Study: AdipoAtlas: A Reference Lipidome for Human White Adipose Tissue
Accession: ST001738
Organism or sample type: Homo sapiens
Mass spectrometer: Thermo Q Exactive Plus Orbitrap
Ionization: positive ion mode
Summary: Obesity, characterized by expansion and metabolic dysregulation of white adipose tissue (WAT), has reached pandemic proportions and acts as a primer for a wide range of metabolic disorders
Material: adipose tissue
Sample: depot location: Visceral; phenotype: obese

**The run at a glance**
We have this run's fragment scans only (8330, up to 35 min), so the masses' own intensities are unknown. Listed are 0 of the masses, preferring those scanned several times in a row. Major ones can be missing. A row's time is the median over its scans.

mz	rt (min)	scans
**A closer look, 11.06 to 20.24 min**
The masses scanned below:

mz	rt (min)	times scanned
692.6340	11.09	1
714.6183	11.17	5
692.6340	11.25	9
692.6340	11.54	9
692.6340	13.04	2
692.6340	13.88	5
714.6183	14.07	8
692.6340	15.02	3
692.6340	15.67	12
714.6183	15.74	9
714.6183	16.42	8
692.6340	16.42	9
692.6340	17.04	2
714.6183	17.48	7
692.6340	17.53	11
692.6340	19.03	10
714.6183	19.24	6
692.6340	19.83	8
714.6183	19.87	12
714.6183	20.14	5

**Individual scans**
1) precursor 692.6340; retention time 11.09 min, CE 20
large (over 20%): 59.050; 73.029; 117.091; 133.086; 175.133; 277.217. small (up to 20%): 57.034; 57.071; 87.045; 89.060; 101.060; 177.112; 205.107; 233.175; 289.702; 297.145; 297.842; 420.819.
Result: Tentative composition C47H82NO2+. Confidence 0.56.
Chance of each structure for C47H78O2 [M+NH4]+:
  CCCCCC=CCC=CCC=CCCCCC(=O)OC1CCC2(C)C(=CCC3C2CCC2(C)C(C(C)CCC(CC)C(C)C)CCC32)C1 6%
  CCCCCC=CCC=CCC=CCC=CCCCC(=O)OC1CCC2(C)C(CCC3C2CCC2(C)C(C(C)CCCC(C)C)CCC32)C1 5%
  something else 89%
Peak assignments:
  57.034: C3H5O+
  57.071: C4H9+
  59.050: C3H7O+
  73.029: C3H5O2+
  87.045: C4H7O2+
  101.060: C5H9O2+
  117.091: C6H13O2+
  277.217: C18H29O2+

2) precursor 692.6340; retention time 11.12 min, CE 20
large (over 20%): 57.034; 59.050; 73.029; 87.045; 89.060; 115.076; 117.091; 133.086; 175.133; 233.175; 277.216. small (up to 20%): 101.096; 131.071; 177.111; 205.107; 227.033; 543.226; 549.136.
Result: Tentative composition C47H82NO2+. Confidence 0.56.
Chance of each structure for C47H78O2 [M+NH4]+:
  CCCCCC=CCC=CCC=CCCCCC(=O)OC1CCC2(C)C(=CCC3C2CCC2(C)C(C(C)CCC(CC)C(C)C)CCC32)C1 6%
  CCCCCC=CCC=CCC=CCC=CCCCC(=O)OC1CCC2(C)C(CCC3C2CCC2(C)C(C(C)CCCC(C)C)CCC32)C1 5%
  something else 89%
Peak assignments:
  57.034: C3H5O+
  59.050: C3H7O+
  73.029: C3H5O2+
  87.045: C4H7O2+
  101.096: C6H13O+
  115.076: C6H11O2+
  117.091: C6H13O2+
  277.216: C18H29O2+

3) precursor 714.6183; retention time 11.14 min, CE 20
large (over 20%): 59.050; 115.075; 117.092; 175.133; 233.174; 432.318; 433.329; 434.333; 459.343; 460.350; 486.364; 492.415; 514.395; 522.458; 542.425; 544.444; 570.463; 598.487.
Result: Tentative composition C47H81NNaO2+. This ion alone may not settle the call. Confidence 0.52.
Peak assignments:
  59.050: C3H7O+
  115.075: C6H11O2+
  117.092: C6H13O2+
  460.350: C30H47NNaO+
  492.415: C32H55NNaO+
  544.444: C36H59NNaO+
  570.463: C38H61NNaO+

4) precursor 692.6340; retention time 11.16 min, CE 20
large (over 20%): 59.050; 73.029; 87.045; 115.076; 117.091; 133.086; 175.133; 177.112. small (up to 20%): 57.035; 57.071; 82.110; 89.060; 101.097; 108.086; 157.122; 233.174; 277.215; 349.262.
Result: Tentative composition C47H82NO2+. Confidence 0.56.
Chance of each structure for C47H78O2 [M+NH4]+:
  CCCCCC=CCC=CCC=CCCCCC(=O)OC1CCC2(C)C(=CCC3C2CCC2(C)C(C(C)CCC(CC)C(C)C)CCC32)C1 6%
  CCCCCC=CCC=CCC=CCC=CCCCC(=O)OC1CCC2(C)C(CCC3C2CCC2(C)C(C(C)CCCC(C)C)CCC32)C1 5%
  something else 89%
Peak assignments:
  57.035: C3H5O+
  57.071: C4H9+
  59.050: C3H7O+
  73.029: C3H5O2+
  87.045: C4H7O2+
  101.097: C6H13O+
  115.076: C6H11O2+
  117.091: C6H13O2+
  157.122: C9H17O2+
  277.215: C18H29O2+

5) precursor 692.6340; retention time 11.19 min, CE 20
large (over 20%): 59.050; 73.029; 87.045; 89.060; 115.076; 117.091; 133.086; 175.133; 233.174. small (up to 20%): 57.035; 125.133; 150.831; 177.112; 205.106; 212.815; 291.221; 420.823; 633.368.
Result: Tentative composition C47H82NO2+. Confidence 0.56.
Chance of each structure for C47H78O2 [M+NH4]+:
  CCCCCC=CCC=CCC=CCCCCC(=O)OC1CCC2(C)C(=CCC3C2CCC2(C)C(C(C)CCC(CC)C(C)C)CCC32)C1 6%
  CCCCCC=CCC=CCC=CCC=CCCCC(=O)OC1CCC2(C)C(CCC3C2CCC2(C)C(C(C)CCCC(C)C)CCC32)C1 5%
  something else 89%
Peak assignments:
  57.035: C3H5O+
  59.050: C3H7O+
  73.029: C3H5O2+
  87.045: C4H7O2+
  115.076: C6H11O2+
  117.091: C6H13O2+
  125.133: C9H17+

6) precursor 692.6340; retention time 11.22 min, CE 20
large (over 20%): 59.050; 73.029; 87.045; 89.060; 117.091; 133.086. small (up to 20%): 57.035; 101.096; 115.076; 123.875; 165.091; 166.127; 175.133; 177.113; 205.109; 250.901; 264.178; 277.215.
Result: Tentative composition C47H82NO2+. Confidence 0.56.
Chance of each structure for C47H78O2 [M+NH4]+:
  CCCCCC=CCC=CCC=CCCCCC(=O)OC1CCC2(C)C(=CCC3C2CCC2(C)C(C(C)CCC(CC)C(C)C)CCC32)C1 6%
  CCCCCC=CCC=CCC=CCC=CCCCC(=O)OC1CCC2(C)C(CCC3C2CCC2(C)C(C(C)CCCC(C)C)CCC32)C1 5%
  something else 89%
Peak assignments:
  57.035: C3H5O+
  59.050: C3H7O+
  73.029: C3H5O2+
  87.045: C4H7O2+
  101.096: C6H13O+
  115.076: C6H11O2+
  117.091: C6H13O2+
  165.091: C10H13O2+
  277.215: C18H29O2+

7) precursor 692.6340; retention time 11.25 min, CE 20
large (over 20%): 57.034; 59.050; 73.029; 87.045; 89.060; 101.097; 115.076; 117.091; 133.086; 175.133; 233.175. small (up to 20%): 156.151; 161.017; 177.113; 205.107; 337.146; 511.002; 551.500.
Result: Tentative composition C47H82NO2+. Confidence 0.56.
Peak assignments:
  57.034: C3H5O+
  59.050: C3H7O+
  73.029: C3H5O2+
  87.045: C4H7O2+
  101.097: C6H13O+
  115.076: C6H11O2+
  117.091: C6H13O2+

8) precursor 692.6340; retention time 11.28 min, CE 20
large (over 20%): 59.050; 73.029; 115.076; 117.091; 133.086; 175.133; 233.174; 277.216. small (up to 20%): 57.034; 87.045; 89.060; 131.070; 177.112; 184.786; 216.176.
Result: Tentative composition C47H82NO2+. Confidence 0.56.
Chance of each structure for C47H78O2 [M+NH4]+:
  CCCCCC=CCC=CCC=CCCCCC(=O)OC1CCC2(C)C(=CCC3C2CCC2(C)C(C(C)CCC(CC)C(C)C)CCC32)C1 6%
  CCCCCC=CCC=CCC=CCC=CCCCC(=O)OC1CCC2(C)C(CCC3C2CCC2(C)C(C(C)CCCC(C)C)CCC32)C1 5%
  something else 89%
Peak assignments:
  57.034: C3H5O+
  59.050: C3H7O+
  73.029: C3H5O2+
  87.045: C4H7O2+
  115.076: C6H11O2+
  117.091: C6H13O2+
  216.176: C15H22N+
  277.216: C18H29O2+

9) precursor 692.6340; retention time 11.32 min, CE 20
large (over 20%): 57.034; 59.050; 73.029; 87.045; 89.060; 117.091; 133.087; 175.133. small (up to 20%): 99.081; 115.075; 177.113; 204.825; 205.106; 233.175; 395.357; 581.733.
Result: Tentative composition C47H82NO2+. Confidence 0.56.
Chance of each structure for C47H78O2 [M+NH4]+:
  CCCCCC=CCC=CCC=CCCCCC(=O)OC1CCC2(C)C(=CCC3C2CCC2(C)C(C(C)CCC(CC)C(C)C)CCC32)C1 6%
  CCCCCC=CCC=CCC=CCC=CCCCC(=O)OC1CCC2(C)C(CCC3C2CCC2(C)C(C(C)CCCC(C)C)CCC32)C1 5%
  something else 89%
Peak assignments:
  57.034: C3H5O+
  59.050: C3H7O+
  73.029: C3H5O2+
  87.045: C4H7O2+
  99.081: C6H11O+
  115.075: C6H11O2+
  117.091: C6H13O2+

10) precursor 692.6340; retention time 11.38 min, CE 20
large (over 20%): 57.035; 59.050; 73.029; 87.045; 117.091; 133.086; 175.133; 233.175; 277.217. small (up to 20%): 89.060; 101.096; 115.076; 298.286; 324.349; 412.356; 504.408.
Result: Tentative composition C47H82NO2+. Confidence 0.56.
Chance of each structure for C47H78O2 [M+NH4]+:
  CCCCCC=CCC=CCC=CCCCCC(=O)OC1CCC2(C)C(=CCC3C2CCC2(C)C(C(C)CCC(CC)C(C)C)CCC32)C1 6%
  CCCCCC=CCC=CCC=CCC=CCCCC(=O)OC1CCC2(C)C(CCC3C2CCC2(C)C(C(C)CCCC(C)C)CCC32)C1 5%
  something else 89%
Peak assignments:
  57.035: C3H5O+
  59.050: C3H7O+
  73.029: C3H5O2+
  87.045: C4H7O2+
  101.096: C6H13O+
  115.076: C6H11O2+
  117.091: C6H13O2+
  277.217: C18H29O2+
  412.356: C28H46NO+

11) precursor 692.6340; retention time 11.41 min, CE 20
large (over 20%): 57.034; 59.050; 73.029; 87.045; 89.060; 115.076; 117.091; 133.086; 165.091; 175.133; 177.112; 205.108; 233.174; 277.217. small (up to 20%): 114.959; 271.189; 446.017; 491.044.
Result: Tentative composition C47H82NO2+. Confidence 0.56.
Chance of each structure for C47H78O2 [M+NH4]+:
  CCCCCC=CCC=CCC=CCCCCC(=O)OC1CCC2(C)C(=CCC3C2CCC2(C)C(C(C)CCC(CC)C(C)C)CCC32)C1 6%
  CCCCCC=CCC=CCC=CCC=CCCCC(=O)OC1CCC2(C)C(CCC3C2CCC2(C)C(C(C)CCCC(C)C)CCC32)C1 5%
  something else 89%
Peak assignments:
  57.034: C3H5O+
  59.050: C3H7O+
  73.029: C3H5O2+
  87.045: C4H7O2+
  115.076: C6H11O2+
  117.091: C6H13O2+
  165.091: C10H13O2+
  277.217: C18H29O2+

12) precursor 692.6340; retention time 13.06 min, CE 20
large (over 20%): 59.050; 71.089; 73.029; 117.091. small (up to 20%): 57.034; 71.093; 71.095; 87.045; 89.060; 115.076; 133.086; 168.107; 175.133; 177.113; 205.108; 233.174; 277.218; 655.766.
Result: Tentative composition C47H82NO2+. Much of the strong signal is not assigned to this ion.

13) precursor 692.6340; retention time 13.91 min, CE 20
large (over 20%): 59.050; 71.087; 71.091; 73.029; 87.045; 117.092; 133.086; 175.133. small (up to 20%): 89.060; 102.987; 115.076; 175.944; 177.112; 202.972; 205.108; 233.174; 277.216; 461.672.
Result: Tentative composition C47H82NO2+. Confidence 0.71.
Peak assignments:
  59.050: C3H7O+
  71.087: C5H11+
  73.029: C3H5O2+
  87.045: C4H7O2+
  115.076: C6H11O2+
  117.092: C6H13O2+
  277.216: C18H29O2+

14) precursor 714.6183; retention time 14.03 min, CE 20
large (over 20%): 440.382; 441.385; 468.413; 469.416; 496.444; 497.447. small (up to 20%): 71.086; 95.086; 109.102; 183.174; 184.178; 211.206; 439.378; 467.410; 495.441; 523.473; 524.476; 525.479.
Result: Tentative composition C47H81NNaO2+. This ion alone may not settle the call. Much of the strong signal is not assigned to this ion.

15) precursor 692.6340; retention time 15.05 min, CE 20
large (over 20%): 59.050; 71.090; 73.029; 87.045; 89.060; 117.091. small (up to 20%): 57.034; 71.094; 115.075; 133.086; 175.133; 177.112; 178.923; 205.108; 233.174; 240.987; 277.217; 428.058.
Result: Tentative composition C47H82NO2+. This scan alone may not settle the call. Confidence 0.69.
Peak assignments:
  57.034: C3H5O+
  59.050: C3H7O+
  73.029: C3H5O2+
  87.045: C4H7O2+
  115.075: C6H11O2+
  117.091: C6H13O2+
  277.217: C18H29O2+

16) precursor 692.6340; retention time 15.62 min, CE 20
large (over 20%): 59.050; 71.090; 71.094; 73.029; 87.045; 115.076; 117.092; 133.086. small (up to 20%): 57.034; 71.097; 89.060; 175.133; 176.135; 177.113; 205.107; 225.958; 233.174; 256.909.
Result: Tentative composition C47H82NO2+.

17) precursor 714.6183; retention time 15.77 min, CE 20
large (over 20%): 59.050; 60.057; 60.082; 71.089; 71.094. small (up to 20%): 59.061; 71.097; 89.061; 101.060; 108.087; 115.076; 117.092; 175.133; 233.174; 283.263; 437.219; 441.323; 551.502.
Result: Tentative composition C47H81NNaO2+. This ion alone may not settle the call. Confidence 0.66.
Peak assignments:
  59.050: C3H7O+
  60.082: C3H10N+
  101.060: C5H9O2+
  115.076: C6H11O2+
  117.092: C6H13O2+
  283.263: C18H35O2+

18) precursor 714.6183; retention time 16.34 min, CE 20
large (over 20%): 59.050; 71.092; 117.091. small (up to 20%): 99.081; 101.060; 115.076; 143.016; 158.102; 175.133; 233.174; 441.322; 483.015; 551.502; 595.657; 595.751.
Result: Tentative composition C47H81NNaO2+. This ion alone may not settle the call. Confidence 0.56.
Peak assignments:
  59.050: C3H7O+
  99.081: C6H11O+
  101.060: C5H9O2+
  115.076: C6H11O2+
  117.091: C6H13O2+

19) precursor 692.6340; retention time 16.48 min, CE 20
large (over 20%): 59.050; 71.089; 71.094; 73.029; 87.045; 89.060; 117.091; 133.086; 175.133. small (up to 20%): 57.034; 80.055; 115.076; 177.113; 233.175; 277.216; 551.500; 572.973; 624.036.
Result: Tentative composition C47H82NO2+. Much of the strong signal is not assigned to this ion.

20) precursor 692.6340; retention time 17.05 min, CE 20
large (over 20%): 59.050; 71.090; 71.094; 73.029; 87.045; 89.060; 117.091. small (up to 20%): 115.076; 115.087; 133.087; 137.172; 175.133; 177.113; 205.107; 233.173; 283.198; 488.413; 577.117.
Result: Tentative composition C47H82NO2+. This scan alone may not settle the call. Much of the strong signal is not assigned to this ion.

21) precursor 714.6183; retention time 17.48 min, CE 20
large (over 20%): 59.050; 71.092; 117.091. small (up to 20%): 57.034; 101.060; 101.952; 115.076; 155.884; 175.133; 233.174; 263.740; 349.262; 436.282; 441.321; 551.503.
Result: Tentative composition C47H81NNaO2+. This ion alone may not settle the call. Confidence 0.53.
Peak assignments:
  57.034: C3H5O+
  59.050: C3H7O+
  101.060: C5H9O2+
  115.076: C6H11O2+
  117.091: C6H13O2+

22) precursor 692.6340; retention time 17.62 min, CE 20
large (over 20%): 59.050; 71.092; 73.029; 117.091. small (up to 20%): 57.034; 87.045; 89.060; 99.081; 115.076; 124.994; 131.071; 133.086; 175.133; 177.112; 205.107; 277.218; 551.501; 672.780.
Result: Tentative composition C47H82NO2+. This scan alone may not settle the call. Confidence 0.69.
Peak assignments:
  57.034: C3H5O+
  59.050: C3H7O+
  73.029: C3H5O2+
  87.045: C4H7O2+
  99.081: C6H11O+
  115.076: C6H11O2+
  117.091: C6H13O2+
  277.218: C18H29O2+

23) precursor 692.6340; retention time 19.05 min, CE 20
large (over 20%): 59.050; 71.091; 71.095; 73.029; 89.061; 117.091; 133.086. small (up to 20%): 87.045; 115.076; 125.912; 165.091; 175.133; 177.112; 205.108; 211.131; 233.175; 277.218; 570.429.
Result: Tentative composition C47H82NO2+. This scan alone may not settle the call. Much of the strong signal is not assigned to this ion.

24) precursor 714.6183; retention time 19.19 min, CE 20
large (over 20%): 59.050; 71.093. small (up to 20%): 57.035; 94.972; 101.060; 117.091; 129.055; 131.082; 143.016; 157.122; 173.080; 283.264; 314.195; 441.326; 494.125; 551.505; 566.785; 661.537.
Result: Tentative composition C47H81NNaO2+. This ion alone may not settle the call. Much of the strong signal is not assigned to this ion.

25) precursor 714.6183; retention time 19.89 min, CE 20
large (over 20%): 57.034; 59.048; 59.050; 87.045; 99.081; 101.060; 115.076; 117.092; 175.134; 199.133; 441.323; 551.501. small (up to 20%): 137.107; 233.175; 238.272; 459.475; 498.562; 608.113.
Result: Tentative composition C47H81NNaO2+. This ion alone may not settle the call. Confidence 0.59.
Peak assignments:
  57.034: C3H5O+
  59.048: C3H7O+
  59.050: C3H7O+
  87.045: C4H7O2+
  99.081: C6H11O+
  101.060: C5H9O2+
  115.076: C6H11O2+
  117.092: C6H13O2+

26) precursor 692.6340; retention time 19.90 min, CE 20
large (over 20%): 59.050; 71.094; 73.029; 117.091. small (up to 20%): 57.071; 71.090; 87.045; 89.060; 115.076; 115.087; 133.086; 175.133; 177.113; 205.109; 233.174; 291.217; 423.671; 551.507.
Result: Tentative composition C47H82NO2+. This scan alone may not settle the call.

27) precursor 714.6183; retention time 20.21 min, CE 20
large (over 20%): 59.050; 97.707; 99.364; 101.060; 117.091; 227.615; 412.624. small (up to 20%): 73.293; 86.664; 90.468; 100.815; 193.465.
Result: Tentative composition C47H81NNaO2+. This ion alone may not settle the call. Much of the strong signal is not assigned to this ion.

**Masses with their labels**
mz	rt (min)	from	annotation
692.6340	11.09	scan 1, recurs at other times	tentatively C47H82NO2+ (perhaps background, or a peak's tail)
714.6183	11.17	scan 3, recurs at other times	tentatively C47H81NNaO2+ (perhaps background, or a peak's tail)
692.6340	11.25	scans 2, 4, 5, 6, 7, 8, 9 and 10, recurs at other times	tentatively C47H82NO2+ (perhaps background, or a peak's tail)
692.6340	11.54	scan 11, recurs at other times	tentatively C47H82NO2+ (perhaps background, or a peak's tail)
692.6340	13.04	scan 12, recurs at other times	tentatively C47H82NO2+ (the spectrum may be mixed) (perhaps background, or a peak's tail)
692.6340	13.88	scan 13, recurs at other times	tentatively C47H82NO2+ (perhaps background, or a peak's tail)
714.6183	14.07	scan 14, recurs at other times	tentatively C47H81NNaO2+ (the spectrum may be mixed) (perhaps background, or a peak's tail)
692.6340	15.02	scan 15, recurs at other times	tentatively C47H82NO2+ (perhaps background, or a peak's tail)
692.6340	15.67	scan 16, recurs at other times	tentatively C47H82NO2+ (perhaps background, or a peak's tail)
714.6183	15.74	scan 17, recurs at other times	tentatively C47H81NNaO2+ (perhaps background, or a peak's tail)
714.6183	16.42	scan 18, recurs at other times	tentatively C47H81NNaO2+ (perhaps background, or a peak's tail)
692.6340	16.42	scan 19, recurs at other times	tentatively C47H82NO2+ (the spectrum may be mixed) (perhaps background, or a peak's tail)
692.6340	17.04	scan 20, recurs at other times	tentatively C47H82NO2+ (the spectrum may be mixed) (perhaps background, or a peak's tail)
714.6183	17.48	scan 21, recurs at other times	tentatively C47H81NNaO2+ (perhaps background, or a peak's tail)
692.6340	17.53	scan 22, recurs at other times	tentatively C47H82NO2+ (perhaps background, or a peak's tail)
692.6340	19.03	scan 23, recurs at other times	tentatively C47H82NO2+ (the spectrum may be mixed) (perhaps background, or a peak's tail)
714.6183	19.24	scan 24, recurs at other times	tentatively C47H81NNaO2+ (the spectrum may be mixed) (perhaps background, or a peak's tail)
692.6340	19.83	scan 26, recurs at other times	tentatively C47H82NO2+ (perhaps background, or a peak's tail)
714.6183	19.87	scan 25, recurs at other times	tentatively C47H81NNaO2+ (perhaps background, or a peak's tail)
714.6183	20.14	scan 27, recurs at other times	tentatively C47H81NNaO2+ (the spectrum may be mixed) (perhaps background, or a peak's tail)